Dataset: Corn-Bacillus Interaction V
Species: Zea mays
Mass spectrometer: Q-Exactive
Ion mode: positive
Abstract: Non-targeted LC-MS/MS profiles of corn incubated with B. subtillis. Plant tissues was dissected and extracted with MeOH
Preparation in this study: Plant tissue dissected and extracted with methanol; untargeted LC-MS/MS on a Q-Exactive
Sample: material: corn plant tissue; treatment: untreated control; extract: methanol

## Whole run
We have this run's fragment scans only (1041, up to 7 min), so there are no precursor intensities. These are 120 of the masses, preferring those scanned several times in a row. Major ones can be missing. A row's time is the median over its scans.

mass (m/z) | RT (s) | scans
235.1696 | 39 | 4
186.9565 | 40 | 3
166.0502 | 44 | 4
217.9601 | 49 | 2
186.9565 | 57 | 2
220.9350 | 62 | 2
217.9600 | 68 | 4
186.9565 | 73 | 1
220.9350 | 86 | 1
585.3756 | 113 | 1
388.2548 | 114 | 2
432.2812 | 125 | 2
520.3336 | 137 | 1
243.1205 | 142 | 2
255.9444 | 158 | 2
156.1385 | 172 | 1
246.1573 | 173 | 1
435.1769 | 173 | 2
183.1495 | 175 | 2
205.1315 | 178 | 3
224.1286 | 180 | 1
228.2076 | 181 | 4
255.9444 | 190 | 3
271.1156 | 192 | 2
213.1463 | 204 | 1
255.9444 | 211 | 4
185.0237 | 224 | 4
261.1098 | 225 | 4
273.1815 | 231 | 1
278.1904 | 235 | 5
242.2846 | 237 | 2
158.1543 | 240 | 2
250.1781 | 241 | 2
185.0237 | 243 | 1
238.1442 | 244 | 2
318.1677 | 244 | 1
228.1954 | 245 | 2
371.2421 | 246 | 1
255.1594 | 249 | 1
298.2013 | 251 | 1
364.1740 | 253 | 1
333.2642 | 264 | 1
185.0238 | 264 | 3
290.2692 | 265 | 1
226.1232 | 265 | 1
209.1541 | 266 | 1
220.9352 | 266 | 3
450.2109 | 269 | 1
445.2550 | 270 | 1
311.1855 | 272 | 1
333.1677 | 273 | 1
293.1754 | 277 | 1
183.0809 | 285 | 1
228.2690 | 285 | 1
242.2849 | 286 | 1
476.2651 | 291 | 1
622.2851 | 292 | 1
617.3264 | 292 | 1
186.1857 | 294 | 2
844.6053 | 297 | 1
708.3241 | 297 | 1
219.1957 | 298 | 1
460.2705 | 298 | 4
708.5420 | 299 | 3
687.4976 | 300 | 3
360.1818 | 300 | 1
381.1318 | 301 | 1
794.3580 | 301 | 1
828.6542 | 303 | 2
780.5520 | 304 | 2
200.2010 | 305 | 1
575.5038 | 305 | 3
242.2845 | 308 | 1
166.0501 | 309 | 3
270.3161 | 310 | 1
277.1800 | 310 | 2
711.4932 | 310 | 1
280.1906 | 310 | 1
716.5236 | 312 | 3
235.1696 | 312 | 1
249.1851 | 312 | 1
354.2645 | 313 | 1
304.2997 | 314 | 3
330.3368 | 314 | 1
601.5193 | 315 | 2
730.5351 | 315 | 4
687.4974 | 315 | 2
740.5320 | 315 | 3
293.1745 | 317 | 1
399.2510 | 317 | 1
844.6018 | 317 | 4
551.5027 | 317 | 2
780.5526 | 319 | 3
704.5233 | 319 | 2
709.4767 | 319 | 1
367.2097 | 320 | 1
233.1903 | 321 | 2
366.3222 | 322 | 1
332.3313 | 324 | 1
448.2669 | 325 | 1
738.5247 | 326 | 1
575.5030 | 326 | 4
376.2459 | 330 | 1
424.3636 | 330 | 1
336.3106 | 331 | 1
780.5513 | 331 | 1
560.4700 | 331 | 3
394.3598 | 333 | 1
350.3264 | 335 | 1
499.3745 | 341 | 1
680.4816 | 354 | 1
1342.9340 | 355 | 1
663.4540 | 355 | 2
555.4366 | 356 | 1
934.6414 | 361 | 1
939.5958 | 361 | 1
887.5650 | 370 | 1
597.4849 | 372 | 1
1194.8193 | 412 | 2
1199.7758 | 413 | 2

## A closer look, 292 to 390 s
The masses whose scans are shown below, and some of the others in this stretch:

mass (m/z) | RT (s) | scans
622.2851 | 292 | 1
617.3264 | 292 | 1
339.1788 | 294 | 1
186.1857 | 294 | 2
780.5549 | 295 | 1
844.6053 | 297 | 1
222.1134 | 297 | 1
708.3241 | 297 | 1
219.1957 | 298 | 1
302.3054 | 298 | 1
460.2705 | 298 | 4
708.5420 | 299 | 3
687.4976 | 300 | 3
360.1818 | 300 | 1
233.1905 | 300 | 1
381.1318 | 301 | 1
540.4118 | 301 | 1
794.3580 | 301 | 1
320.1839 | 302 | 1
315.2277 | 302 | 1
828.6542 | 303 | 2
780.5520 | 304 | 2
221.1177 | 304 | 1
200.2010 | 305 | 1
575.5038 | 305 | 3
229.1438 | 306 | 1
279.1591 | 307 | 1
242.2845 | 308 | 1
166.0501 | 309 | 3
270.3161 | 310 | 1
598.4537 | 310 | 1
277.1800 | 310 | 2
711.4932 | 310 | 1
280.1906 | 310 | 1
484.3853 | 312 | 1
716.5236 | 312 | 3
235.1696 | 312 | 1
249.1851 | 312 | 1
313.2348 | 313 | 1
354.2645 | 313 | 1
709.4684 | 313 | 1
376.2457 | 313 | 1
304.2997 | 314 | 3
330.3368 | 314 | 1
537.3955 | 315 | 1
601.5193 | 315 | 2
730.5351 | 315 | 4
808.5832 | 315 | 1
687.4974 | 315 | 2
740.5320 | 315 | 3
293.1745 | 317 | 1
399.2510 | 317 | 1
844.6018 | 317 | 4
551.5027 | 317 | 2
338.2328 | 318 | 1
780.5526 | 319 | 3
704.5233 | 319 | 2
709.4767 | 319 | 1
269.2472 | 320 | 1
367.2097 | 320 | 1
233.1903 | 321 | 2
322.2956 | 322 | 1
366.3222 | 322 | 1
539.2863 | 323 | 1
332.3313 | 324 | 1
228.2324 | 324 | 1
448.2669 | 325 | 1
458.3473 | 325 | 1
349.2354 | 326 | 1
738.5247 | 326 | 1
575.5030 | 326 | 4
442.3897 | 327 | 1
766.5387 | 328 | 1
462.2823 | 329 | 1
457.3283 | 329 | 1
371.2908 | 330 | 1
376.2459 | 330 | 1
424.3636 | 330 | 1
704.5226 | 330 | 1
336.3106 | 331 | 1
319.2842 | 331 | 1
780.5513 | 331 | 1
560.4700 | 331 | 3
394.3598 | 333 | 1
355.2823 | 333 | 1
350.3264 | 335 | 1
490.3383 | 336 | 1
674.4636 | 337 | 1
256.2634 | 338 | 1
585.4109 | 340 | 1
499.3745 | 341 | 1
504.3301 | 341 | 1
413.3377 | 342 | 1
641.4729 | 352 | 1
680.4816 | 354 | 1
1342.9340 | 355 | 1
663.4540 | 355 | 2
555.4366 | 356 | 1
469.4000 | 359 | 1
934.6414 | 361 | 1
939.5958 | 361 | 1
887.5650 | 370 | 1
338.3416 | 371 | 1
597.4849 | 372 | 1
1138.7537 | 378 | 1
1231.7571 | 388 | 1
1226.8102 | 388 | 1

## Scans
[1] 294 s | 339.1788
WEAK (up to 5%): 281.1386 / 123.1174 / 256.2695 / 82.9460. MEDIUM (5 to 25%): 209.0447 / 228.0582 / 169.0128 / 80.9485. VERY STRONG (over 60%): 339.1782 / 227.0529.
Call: Ion formula probably C16H28NaO6+. A better scan would help confirm this. Confidence 0.79.

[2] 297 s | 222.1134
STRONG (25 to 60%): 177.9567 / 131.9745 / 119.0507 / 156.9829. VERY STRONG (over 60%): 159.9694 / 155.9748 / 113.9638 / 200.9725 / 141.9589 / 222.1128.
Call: Ion formula probably C12H16NO3+. This spectrum alone may not be enough to confirm it. Much of the strong signal is not assigned to this ion.

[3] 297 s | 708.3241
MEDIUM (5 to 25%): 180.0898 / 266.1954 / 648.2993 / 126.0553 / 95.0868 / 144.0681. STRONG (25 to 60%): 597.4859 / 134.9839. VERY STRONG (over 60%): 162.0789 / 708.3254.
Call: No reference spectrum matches. No formula scored well.

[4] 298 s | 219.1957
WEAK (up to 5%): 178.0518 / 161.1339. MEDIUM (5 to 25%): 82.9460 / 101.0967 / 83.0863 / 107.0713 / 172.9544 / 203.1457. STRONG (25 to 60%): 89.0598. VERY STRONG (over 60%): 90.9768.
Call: Ion formula probably C12H27O3+. Much of the strong signal is not assigned to this ion.

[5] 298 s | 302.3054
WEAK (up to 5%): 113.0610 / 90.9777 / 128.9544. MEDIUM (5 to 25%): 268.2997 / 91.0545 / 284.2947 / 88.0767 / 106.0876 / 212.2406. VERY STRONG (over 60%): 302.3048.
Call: Composition C18H40NO2+; not identified further. A better scan would help confirm this.

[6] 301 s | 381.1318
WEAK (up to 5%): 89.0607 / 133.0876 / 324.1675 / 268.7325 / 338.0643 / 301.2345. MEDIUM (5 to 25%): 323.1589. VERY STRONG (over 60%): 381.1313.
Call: Ion formula probably C20H22NaO6+. A better scan would help confirm this.

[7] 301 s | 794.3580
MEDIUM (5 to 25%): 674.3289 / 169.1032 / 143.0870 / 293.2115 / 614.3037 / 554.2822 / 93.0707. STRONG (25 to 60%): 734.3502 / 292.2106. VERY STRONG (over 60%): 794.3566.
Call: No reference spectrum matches. No formula scored well.

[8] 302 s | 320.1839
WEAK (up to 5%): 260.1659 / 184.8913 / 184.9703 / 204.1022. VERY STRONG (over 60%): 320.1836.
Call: Ion formula probably C16H27NNaO4+. A better scan would help confirm this.

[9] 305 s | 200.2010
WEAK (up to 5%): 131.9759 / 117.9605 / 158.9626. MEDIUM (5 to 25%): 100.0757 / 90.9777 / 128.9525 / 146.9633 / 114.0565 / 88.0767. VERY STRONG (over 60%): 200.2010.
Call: Assigned product ions: 100.0757 C5H10NO+, 88.0767 C4H10NO+. Ion C12H26NO+, likely [M+H]+ of C12H25NO; structure open.

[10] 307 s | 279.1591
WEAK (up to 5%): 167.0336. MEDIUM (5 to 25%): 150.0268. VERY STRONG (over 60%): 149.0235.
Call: Tentatively MEHP, CCCCC(CC)COC(=O)c1ccccc1C(=O)O (C16H22O4, [M+H]+). Confidence 0.64.
Ranked candidates for C16H22O4 [M+H]+:
MEHP, CCCCC(CC)COC(=O)c1ccccc1C(=O)O, p=64%
Octyl hydrogen phthalate, CCCCCCCCOC(=O)c1ccccc1C(=O)O, p=4%
something else, p=32%

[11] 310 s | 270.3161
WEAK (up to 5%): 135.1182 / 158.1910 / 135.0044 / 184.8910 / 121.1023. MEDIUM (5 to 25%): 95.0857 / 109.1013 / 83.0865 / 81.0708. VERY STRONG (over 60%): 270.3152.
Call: Composition C18H40N+; not identified further.

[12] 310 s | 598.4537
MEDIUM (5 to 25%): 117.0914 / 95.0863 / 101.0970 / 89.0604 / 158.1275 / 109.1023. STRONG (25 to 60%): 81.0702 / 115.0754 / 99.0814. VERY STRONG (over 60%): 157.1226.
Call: Fragments: 157.1226 C9H17O2+, 115.0754 C6H11O2+, 81.0702 C6H9+. Ion C30H64NO10+, likely [M+NH4]+ of C30H60O10; structure open. Confidence 0.87.
Ranked candidates for C30H60O10 [M+NH4]+:
C=CCOCC(C)OCC(C)OCC(C)OCC(C)OCC(C)OCC(C)OCC(C)OCC(C)OCC(C)O (in silico), p=16%
C=CCOC(C)COC(C)COC(C)COC(C)COC(C)COC(C)COC(C)COC(C)COC(C)CO (in silico), p=4%
1,5,9,13,17,21,25,29,33,37-decaoxacyclotetracontane, C1COCCCOCCCOCCCOCCCOCCCOCCCOCCCOCCCOCCCOC1, p=3%
something else, p=77%

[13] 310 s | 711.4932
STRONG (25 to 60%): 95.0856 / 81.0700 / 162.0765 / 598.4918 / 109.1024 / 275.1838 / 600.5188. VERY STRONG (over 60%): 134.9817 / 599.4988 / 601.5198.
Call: Ion C38H73NaO8P+, likely [M+Na]+ of C38H73O8P; structure open. Confidence 0.74.

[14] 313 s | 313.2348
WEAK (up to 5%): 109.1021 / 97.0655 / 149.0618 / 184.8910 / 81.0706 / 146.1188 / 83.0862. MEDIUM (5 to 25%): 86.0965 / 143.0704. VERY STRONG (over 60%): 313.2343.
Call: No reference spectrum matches. No formula scored well.

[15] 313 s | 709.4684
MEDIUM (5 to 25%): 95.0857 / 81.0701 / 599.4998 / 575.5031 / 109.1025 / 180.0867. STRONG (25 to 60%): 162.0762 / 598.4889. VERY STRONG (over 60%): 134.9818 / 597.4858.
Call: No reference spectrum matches. No formula scored well.

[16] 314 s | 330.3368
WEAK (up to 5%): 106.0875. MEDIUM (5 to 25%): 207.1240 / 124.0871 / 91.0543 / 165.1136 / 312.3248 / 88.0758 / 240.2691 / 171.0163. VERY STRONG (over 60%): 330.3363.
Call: Composition C20H44NO2+; not identified further. A better scan would help confirm this.

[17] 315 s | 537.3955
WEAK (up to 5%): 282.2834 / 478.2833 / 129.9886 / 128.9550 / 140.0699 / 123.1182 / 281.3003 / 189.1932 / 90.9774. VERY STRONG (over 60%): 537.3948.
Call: Ion formula probably C35H53O4+. A better scan would help confirm this.

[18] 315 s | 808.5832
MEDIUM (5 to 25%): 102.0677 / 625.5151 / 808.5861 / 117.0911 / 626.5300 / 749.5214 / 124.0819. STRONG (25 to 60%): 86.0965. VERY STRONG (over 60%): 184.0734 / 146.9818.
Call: Ion C46H83NO8P+, likely [M+H]+ of C46H82NO8P; structure open. Confidence 0.93.

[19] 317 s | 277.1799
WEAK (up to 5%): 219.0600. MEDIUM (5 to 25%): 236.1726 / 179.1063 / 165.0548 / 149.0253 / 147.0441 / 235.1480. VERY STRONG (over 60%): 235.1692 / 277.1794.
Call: Ion C17H25O3+, likely [M+H]+ of C17H24O3; structure open. Confidence 0.83.
Ranked candidates for C17H24O3 [M+H]+:
(2,6-ditert-butyl-4-formylphenyl) acetate, CC(=O)Oc1c(C(C)(C)C)cc(C=O)cc1C(C)(C)C, p=17%
(2,4-ditert-butyl-6-formylphenyl) acetate, CC(=O)Oc1c(C=O)cc(C(C)(C)C)cc1C(C)(C)C, p=3%
something else, p=80%

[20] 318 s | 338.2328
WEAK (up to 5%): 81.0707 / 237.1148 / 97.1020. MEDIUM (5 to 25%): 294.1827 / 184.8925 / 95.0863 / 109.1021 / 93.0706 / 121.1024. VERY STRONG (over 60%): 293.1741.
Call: Ion formula probably C19H32NO4+. Another ion of the same compound would help confirm this. Confidence 0.79.

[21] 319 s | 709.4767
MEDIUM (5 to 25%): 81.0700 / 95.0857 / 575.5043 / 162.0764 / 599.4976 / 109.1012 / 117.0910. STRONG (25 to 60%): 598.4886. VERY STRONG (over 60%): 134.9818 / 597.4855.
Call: Ion C38H71NaO8P+, likely [M+Na]+ of C38H71O8P; structure open. Confidence 0.99.
Ranked candidates for C38H71O8P [M+Na]+:
CCCCCC=CCC=CCCCCCCCC(=O)OC(COC(=O)CCCCCCCCCCCCCCC)COP(=O)(O)OC, p=21%
CCCC=CCC=CCCCCCCCC(=O)OC(COC(=O)CCCCCCCCCCCCCCCCC)COP(=O)(O)OC, p=4%
CCCCCC=CCC=CCCCCCCCCCC(=O)OC(COC(=O)CCCCCCCCCCCCC)COP(=O)(O)OC, p=3%
CCCCCCC=CCC=CCCCCCCCC(=O)OC(COC(=O)CCCCCCCCCCCCCC)COP(=O)(O)OC, p=3%
something else, p=69%

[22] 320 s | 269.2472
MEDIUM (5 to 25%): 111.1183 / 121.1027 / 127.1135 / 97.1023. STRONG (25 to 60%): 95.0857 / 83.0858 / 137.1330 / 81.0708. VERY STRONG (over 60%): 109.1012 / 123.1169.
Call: Ion C17H33O2+, likely [M+H]+ of C17H32O2; structure open. A better scan would help confirm this. Confidence 0.78.
Ranked candidates for C17H32O2 [M+H]+:
CC(O)CC1C(C)(O)CCC2C(C)(C)CCCC21C, p=15%
something else, p=85%

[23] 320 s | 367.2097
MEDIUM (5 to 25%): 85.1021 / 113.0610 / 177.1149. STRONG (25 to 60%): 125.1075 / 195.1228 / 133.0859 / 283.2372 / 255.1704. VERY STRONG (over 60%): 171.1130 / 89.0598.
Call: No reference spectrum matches. No formula scored well.

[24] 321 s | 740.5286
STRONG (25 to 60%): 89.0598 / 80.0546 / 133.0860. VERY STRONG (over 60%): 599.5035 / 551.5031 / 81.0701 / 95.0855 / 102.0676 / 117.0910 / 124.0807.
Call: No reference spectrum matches. No formula scored well.

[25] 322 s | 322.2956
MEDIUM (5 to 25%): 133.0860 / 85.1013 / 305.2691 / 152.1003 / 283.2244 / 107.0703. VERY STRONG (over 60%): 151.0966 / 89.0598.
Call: Assigned ions: 305.2691 C17H37O4+, 151.0966 C6H15O4+, 85.1013 C6H13+. Tentatively 2-[2-(2-undecoxyethoxy)ethoxy]ethanol, CCCCCCCCCCCOCCOCCOCCO or a related isomer (C17H36O4, [M+NH4]+). Confidence 0.69.

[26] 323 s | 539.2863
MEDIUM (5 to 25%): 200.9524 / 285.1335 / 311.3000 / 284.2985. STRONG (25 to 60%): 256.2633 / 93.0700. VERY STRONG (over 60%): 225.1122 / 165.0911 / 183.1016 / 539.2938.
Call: Ion C26H44NaO10+, likely [M+Na]+ of C26H44O10; structure open. A better scan would help confirm this. Confidence 0.74.

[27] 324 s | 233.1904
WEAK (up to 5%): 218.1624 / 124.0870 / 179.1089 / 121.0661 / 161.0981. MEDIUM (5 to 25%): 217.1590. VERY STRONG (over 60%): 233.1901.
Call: Ion C16H25O+, likely [M+H]+ of C16H24O; structure open. Confidence 0.81.
Ranked candidates for C16H24O [M+H]+:
1-(3,5-ditert-butylphenyl)ethanone, CC(=O)c1cc(C(C)(C)C)cc(C(C)(C)C)c1, p=11%
p-Octylacetophenone, CCCCCCCCc1ccc(C(C)=O)cc1, p=4%
something else, p=85%

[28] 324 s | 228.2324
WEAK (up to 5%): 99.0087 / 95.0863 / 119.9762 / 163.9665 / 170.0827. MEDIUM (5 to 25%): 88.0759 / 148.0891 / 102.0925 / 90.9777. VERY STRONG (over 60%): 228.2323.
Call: Ion C14H30NO+, likely [M+H]+ of C14H29NO; structure open.

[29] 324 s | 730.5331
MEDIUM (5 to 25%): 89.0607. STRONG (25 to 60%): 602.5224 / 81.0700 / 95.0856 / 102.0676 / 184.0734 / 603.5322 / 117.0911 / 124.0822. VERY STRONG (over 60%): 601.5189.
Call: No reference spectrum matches. No formula scored well.

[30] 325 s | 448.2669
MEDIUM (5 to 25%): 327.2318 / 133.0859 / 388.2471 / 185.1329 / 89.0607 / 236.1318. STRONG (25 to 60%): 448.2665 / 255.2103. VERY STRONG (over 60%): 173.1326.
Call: Ion formula probably C23H39NNaO6+. Another ion of the same compound would help confirm this. Confidence 0.76.

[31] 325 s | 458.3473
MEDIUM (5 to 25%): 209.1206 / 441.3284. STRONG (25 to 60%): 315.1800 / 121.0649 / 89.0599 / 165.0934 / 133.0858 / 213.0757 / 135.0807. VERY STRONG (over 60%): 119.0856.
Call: Assigned product ions: 315.1800 C16H27O6+, 213.0757 C10H13O5+, 135.0807 C9H11O+, 121.0649 C8H9O+, 119.0856 C9H11+. Ion C25H48NO6+, likely [M+NH4]+ of C25H44O6; structure open. Confidence 0.94.
Ranked candidates for C25H44O6 [M+NH4]+:
CCCCCCC(C)(C)c1ccc(OCCOCCOCCOCCOCCO)cc1, p=28%
CCCCCCCCCc1ccc(OCCOCCOCCOCCOCCO)cc1, p=14%
something else, p=58%

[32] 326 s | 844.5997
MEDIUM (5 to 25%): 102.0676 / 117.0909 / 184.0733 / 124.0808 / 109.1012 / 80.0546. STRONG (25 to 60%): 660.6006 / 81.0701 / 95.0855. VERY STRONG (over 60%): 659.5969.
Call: Fragment formulas: 659.5969 C43H79O4+, 81.0701 C6H9+. Ion C46H87NO10P+, likely [M+H]+ of C46H86NO10P; structure open. Confidence 0.80.

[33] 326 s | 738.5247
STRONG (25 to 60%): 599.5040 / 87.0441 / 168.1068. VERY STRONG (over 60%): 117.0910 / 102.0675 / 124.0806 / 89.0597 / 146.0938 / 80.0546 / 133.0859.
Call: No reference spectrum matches. No formula scored well.

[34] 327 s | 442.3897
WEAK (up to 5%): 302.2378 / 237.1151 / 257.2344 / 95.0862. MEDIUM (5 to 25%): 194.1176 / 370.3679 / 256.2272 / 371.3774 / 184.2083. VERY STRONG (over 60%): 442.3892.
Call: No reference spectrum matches. Candidate ion formulas, none certain: C26H52NO4+, score 0.83. Under C26H52NO4+: fragment formulas: 370.3679 C23H48NO2+, 256.2272 C15H30NO2+, 194.1176 C11H16NO2+, 95.0862 C7H11+.

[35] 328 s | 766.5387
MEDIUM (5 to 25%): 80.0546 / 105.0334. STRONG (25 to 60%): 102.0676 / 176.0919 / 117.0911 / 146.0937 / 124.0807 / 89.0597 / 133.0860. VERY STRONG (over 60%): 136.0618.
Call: Ion formula probably C43H77NO8P+. Confidence 0.51.

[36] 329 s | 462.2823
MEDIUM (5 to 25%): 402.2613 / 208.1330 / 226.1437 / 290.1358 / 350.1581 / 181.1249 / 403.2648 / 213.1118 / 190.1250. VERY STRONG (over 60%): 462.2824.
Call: Ion C24H41NNaO6+, likely [M+Na]+ of C24H41NO6; structure open. A better scan would help confirm this. Confidence 0.77.

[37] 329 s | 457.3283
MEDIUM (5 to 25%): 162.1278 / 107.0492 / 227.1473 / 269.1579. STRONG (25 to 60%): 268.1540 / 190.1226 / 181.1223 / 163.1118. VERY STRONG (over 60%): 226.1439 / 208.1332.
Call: Comes out with scan 36, and together they fit one molecule, C24H41NO6, as [M+Na]+ there and [M+NH4]+ here. That would make the ion C24H45N2O6+.

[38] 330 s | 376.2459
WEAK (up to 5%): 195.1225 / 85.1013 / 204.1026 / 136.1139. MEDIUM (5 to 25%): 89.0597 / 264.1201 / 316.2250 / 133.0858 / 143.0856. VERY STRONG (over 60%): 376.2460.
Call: Peaks explained: 316.2250 C18H31NNaO2+, 264.1201 C12H19NNaO4+, 143.0856 C11H11+. Ion C20H35NNaO4+, likely [M+Na]+ of C20H35NO4; structure open. Confidence 0.80.

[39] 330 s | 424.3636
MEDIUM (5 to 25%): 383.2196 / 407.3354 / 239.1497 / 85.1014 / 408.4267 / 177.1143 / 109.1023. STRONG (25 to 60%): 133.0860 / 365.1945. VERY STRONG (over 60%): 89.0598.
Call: [M+NH4]+ of C22H46O6; probably Laureth-5, CCCCCCCCCCCCOCCOCCOCCOCCOCCO or a near isomer. Confidence 0.77. Class: Organooxygen compounds.

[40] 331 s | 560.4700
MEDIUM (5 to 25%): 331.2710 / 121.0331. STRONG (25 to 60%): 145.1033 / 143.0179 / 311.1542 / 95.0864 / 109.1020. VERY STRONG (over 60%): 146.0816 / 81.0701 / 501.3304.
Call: Ion formula probably C32H66NO4S+. A better scan would help confirm this. Confidence 0.85.

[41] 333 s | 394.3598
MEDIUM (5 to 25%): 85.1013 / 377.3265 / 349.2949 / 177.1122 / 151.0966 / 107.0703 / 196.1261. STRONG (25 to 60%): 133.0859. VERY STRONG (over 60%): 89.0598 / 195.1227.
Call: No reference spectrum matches. No formula scored well.

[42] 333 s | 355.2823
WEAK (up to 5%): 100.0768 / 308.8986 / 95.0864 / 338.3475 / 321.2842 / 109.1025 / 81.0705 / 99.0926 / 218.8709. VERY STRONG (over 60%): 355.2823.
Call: Composition C21H39O4+; not identified further. A better scan would help confirm this.

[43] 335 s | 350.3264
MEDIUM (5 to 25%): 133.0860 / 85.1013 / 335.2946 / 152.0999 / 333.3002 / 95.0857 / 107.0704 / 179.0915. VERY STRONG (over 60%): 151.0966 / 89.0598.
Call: Fragments: 151.0966 C6H15O4+, 85.1013 C6H13+. Tentatively 2-[2-(2-tridecoxyethoxy)ethoxy]ethanol, CCCCCCCCCCCCCOCCOCCOCCO or a related isomer (C19H40O4, [M+NH4]+). Confidence 0.55.

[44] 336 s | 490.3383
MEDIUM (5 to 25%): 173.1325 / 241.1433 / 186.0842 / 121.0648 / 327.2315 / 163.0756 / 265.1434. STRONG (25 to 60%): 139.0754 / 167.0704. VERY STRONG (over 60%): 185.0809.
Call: Ion C25H48NO8+, likely [M+NH4]+ of C25H44O8; structure open. Confidence 0.90.

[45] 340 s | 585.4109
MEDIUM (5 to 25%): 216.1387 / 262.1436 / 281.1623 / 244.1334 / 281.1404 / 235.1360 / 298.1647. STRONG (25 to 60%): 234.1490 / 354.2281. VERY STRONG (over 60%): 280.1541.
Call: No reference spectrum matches. Candidate ion formulas, none certain: C31H57N2O8+, score 0.22.

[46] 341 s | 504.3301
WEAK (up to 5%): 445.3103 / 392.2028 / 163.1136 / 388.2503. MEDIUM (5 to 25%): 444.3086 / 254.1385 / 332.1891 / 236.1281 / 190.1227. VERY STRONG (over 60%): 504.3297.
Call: Ion formula probably C27H47NNaO6+. Confidence 0.61.

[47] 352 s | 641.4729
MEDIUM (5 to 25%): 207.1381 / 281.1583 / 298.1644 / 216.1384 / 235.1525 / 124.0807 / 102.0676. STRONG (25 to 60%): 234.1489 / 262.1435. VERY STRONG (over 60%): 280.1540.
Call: Assigned product ions: 280.1540 C15H22NO4+, 262.1435 C15H20NO3+, 234.1489 C14H20NO2+. Ion formula probably C35H65N2O8+. Confidence 0.67.

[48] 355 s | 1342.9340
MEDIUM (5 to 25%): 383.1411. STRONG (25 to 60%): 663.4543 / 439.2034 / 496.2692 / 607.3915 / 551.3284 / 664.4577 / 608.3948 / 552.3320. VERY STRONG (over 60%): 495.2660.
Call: Ion formula probably C84H130NO8P2+. Another ion of the same compound would help confirm this.

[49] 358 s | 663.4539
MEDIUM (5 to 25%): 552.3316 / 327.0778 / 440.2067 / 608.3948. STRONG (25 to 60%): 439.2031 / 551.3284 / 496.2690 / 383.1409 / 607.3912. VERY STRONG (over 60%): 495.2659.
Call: Putatively Tris(2,4-di-tert-butylphenyl)phosphate (C42H63O4P, [M+H]+): CC(C)(C)c1ccc(OP(=O)(Oc2ccc(C(C)(C)C)cc2C(C)(C)C)Oc2ccc(C(C)(C)C)cc2C(C)(C)C)c(C(C)(C)C)c1 No standard was run, so an isomer is possible.

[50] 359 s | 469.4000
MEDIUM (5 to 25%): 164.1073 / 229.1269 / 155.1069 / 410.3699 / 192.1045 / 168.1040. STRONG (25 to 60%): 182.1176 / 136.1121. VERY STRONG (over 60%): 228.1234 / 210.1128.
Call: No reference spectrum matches. Candidate ion formulas, none certain: C27H53N2O4+, score 0.39.

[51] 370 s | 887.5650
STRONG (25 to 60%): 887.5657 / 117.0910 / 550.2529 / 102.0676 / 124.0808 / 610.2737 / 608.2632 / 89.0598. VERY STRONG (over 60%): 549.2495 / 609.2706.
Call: Ion C55H75N4O6+, likely [M+H]+ of C55H74N4O6; structure open. Confidence 0.88.
Ranked candidates for C55H74N4O6 [M+H]+:
Bacteriochlorophyll B, CC=C1c2cc3[nH]c4c(c3C)C(=O)C(C(=O)OC)c4c3nc(cc4[nH]c(cc(n2)C1C)c(C(C)=O)c4C)C(C)C3CCC(=O)OCC=C(C)CCCC(C)CCCC(C)CCCC(C)C, p=19%
C=Cc1c2[nH]c(c1C)C=C1NC(=C3c4[nH]c(c(C)c4C(=O)C3C(=O)OC)C=c3[nH]c(c(C=O)c3CC)=C2)C(CCC(=O)OCC=C(C)CCCC(C)CCCC(C)CCCC(C)C)C1C, p=6%
C=CC1=C(C)C2=NC1=CC1=NC(=CC3=C(C)C4=C(O)C(C(=O)OC)C(=C5NC(=C2)C(C)C5CCC(=O)OCC=C(C)CCCC(C)CCCC(C)CCCC(C)C)C4=N3)C(CC)=C1OC, p=4%
something else, p=71%

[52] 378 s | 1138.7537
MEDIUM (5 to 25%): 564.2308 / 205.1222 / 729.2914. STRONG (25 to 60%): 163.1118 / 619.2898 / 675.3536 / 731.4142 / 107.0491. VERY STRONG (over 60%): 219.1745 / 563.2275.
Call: Assigned product ions: 731.4142 C44H59O9+, 675.3536 C40H51O9+, 219.1745 C15H23O+, 163.1118 C11H15O+. Ion formula probably C69H104NO12+. Confidence 0.55.
Ranked candidates for C69H100O12 [M+NH4]+:
CC(C)(C)c1cc(CCC(=O)OC(OC(=O)CCc2cc(C(C)(C)C)c(O)c(C(C)(C)C)c2)(OC(=O)CCc2cc(C(C)(C)C)c(O)c(C(C)(C)C)c2)OC(=O)CCc2cc(C(C)(C)C)c(O)c(C(C)(C)C)c2)cc(C(C)(C)C)c1O, p=11%
CC(C)(C)c1cc(CCC(=O)OCC(COC(=O)CCc2cc(C(C)(C)C)c(O)c(C(C)(C)C)c2)(COC(=O)CCc2cc(C(C)(C)C)c(O)c(C(C)(C)C)c2)COC(=O)CCc2cc(C(C)(C)C)c(O)c(C(C)(C)C)c2)ccc1O, p=9%
something else, p=80%

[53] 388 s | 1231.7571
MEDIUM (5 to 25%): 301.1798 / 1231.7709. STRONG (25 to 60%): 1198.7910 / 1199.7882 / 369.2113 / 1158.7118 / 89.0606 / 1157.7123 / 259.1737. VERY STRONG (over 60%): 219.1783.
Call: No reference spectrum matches. No formula scored well.

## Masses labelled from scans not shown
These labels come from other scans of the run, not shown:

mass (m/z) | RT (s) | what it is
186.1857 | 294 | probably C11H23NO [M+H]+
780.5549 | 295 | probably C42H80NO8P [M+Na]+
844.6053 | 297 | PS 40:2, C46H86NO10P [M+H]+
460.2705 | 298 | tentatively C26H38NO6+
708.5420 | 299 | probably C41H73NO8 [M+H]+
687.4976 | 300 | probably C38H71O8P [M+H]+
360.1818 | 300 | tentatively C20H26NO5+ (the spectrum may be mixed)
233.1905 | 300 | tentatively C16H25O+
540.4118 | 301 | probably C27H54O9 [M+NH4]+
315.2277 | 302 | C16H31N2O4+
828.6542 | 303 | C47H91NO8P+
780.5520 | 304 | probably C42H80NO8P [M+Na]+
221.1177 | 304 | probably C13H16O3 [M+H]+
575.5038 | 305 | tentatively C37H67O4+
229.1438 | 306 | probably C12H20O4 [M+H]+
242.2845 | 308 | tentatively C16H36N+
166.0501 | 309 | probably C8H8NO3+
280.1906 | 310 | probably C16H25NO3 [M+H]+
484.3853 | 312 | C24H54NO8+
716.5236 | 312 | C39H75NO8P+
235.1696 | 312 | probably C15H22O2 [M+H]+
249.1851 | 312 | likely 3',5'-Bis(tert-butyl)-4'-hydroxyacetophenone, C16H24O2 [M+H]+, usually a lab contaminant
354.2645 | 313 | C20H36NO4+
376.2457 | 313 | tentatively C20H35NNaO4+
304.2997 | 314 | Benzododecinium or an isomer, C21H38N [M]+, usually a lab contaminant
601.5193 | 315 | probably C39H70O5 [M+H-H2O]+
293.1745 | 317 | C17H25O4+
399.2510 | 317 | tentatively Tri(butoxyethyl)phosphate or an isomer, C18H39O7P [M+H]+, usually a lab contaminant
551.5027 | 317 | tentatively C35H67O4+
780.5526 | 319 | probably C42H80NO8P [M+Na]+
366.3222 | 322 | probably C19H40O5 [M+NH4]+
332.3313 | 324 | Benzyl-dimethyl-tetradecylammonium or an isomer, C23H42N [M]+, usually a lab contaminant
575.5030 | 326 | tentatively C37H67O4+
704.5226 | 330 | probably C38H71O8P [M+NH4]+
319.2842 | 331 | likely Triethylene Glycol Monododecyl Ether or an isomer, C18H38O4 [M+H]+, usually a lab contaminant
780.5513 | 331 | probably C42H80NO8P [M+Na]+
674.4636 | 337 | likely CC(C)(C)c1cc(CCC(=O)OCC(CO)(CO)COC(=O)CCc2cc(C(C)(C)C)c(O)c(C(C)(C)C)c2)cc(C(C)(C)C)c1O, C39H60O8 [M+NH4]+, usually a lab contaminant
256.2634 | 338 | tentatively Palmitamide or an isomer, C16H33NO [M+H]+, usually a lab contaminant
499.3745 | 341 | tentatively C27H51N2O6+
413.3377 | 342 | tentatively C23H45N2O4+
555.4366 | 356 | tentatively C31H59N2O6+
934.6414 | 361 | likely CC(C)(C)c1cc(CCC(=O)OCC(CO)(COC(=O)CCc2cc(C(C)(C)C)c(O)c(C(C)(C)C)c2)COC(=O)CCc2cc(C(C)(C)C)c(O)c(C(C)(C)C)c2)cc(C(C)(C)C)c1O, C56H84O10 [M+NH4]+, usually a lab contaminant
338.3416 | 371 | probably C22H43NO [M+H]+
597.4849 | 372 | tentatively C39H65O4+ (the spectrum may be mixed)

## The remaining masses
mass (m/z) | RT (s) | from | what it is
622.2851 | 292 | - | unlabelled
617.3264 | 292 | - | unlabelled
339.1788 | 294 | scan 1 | tentatively C16H28NaO6+
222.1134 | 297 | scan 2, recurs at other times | tentatively C12H16NO3+ (the spectrum may be mixed) (perhaps background, or a peak's tail)
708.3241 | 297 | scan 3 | unlabelled
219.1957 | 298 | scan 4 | tentatively C12H27O3+ (the spectrum may be mixed)
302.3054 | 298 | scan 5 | probably C18H40NO2+
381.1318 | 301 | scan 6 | tentatively C20H22NaO6+
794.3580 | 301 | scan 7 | unlabelled
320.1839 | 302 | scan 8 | tentatively C16H27NNaO4+
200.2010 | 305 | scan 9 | probably C12H25NO [M+H]+
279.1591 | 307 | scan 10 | tentatively MEHP, C16H22O4 [M+H]+, usually a lab contaminant
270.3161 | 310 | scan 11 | probably C18H40N+
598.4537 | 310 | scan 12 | probably C30H60O10 [M+NH4]+
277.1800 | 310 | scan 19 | probably C17H24O3 [M+H]+
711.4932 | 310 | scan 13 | probably C38H73O8P [M+Na]+
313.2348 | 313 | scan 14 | unlabelled
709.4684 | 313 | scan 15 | unlabelled
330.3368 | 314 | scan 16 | probably C20H44NO2+
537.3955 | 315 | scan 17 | tentatively C35H53O4+
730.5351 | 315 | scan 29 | unlabelled
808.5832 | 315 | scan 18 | probably C46H82NO8P [M+H]+
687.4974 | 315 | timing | probably [M+H]+ of the molecule that gives 709.4767 (C38H71O8P)
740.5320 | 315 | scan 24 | unlabelled
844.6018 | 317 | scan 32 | probably C46H86NO10P [M+H]+
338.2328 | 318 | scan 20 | tentatively C19H32NO4+
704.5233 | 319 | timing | probably [M+NH4]+ of the molecule that gives 709.4767 (C38H71O8P)
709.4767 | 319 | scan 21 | probably C38H71O8P [M+Na]+
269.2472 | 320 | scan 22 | probably C17H32O2 [M+H]+
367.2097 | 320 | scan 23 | unlabelled
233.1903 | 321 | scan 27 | probably C16H24O [M+H]+
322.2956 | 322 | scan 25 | tentatively 2-[2-(2-undecoxyethoxy)ethoxy]ethanol or an isomer, C17H36O4 [M+NH4]+, usually a lab contaminant
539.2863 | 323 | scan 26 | probably C26H44O10 [M+Na]+
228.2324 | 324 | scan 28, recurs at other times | probably C14H29NO [M+H]+ (perhaps background, or a peak's tail)
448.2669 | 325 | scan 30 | tentatively C23H39NNaO6+
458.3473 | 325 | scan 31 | probably C25H44O6 [M+NH4]+
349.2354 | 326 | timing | probably [M+2Na-H]+ of the molecule that gives 322.2956 (tentatively 2-[2-(2-undecoxyethoxy)ethoxy]ethanol or an isomer), usually a lab contaminant
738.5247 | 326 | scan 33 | unlabelled
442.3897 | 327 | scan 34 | unlabelled
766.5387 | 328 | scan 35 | tentatively C43H77NO8P+
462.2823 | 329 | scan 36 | probably C24H41NO6 [M+Na]+
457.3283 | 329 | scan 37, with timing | probably [M+NH4]+ of the molecule that gives 462.2823 (C24H41NO6)
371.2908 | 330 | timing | probably [M+NH4]+ of the molecule that gives 376.2459 (C20H35NO4)
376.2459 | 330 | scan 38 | probably C20H35NO4 [M+Na]+
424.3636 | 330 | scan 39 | likely Laureth-5 or an isomer, C22H46O6 [M+NH4]+, usually a lab contaminant
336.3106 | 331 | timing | probably [M+NH4]+ of the molecule that gives 319.2842 (likely Triethylene Glycol Monododecyl Ether or an isomer), usually a lab contaminant
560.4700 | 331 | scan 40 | tentatively C32H66NO4S+
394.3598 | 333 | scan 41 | unlabelled
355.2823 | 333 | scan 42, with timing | probably C21H39O4+, though it may just be [M+Na]+ of the molecule that gives 350.3264 (tentatively 2-[2-(2-tridecoxyethoxy)ethoxy]ethanol or an isomer), usually a lab contaminant
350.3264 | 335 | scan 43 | tentatively 2-[2-(2-tridecoxyethoxy)ethoxy]ethanol or an isomer, C19H40O4 [M+NH4]+, usually a lab contaminant
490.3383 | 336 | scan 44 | probably C25H44O8 [M+NH4]+
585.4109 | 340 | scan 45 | unlabelled
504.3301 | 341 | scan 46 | tentatively C27H47NNaO6+
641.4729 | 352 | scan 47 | tentatively C35H65N2O8+
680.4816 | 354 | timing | probably [M+NH4]+ of the molecule that gives 663.4540 (putatively Tris(2,4-di-tert-butylphenyl)phosphate), usually a lab contaminant
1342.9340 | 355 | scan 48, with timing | probably [2M+NH4]+ of the molecule that gives 663.4540 (putatively Tris(2,4-di-tert-butylphenyl)phosphate), usually a lab contaminant
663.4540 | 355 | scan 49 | putatively Tris(2,4-di-tert-butylphenyl)phosphate, C42H63O4P [M+H]+, usually a lab contaminant
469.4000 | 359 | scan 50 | unlabelled
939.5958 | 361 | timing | probably [M+Na]+ of the molecule that gives 934.6414 (C56H84O10), usually a lab contaminant
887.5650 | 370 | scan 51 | probably C55H74N4O6 [M+H]+
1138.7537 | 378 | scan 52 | tentatively C69H104NO12+
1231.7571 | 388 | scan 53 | unlabelled
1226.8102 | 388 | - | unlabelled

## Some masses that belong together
- At 319 s, 3 masses probably come from one molecule, C38H71O8P: 709.4767 [M+Na]+, 687.4974 [M+H]+ and 704.5233 [M+NH4]+.
- At 322 s, 2 masses probably come from one molecule, tentatively 2-[2-(2-undecoxyethoxy)ethoxy]ethanol or an isomer (C17H36O4), usually a lab contaminant: 322.2956 [M+NH4]+ and 349.2354 [M+2Na-H]+.
- At 329 s, 2 masses probably come from one molecule, C24H41NO6: 462.2823 [M+Na]+ and 457.3283 [M+NH4]+.
- At 330 s, 2 masses probably come from one molecule, C20H35NO4: 376.2459 [M+Na]+ and 371.2908 [M+NH4]+.
- At 331 s, 2 masses probably come from one molecule, likely Triethylene Glycol Monododecyl Ether or an isomer (C18H38O4), usually a lab contaminant: 319.2842 [M+H]+ and 336.3106 [M+NH4]+.
- At 355 s, 3 masses probably come from one molecule, putatively Tris(2,4-di-tert-butylphenyl)phosphate (C42H63O4P), usually a lab contaminant: 663.4540 [M+H]+, 680.4816 [M+NH4]+ and 1342.9340 [2M+NH4]+.
- At 361 s, 2 masses probably come from one molecule, likely CC(C)(C)c1cc(CCC(=O)OCC(CO)(COC(=O)CCc2cc(C(C)(C)C)c(O)c(C(C)(C)C)c2)COC(=O)CCc2cc(C(C)(C)C)c(O)c(C(C)(C)C)c2)cc(C(C)(C)C)c1O (C56H84O10), usually a lab contaminant: 934.6414 [M+NH4]+ and 939.5958 [M+Na]+.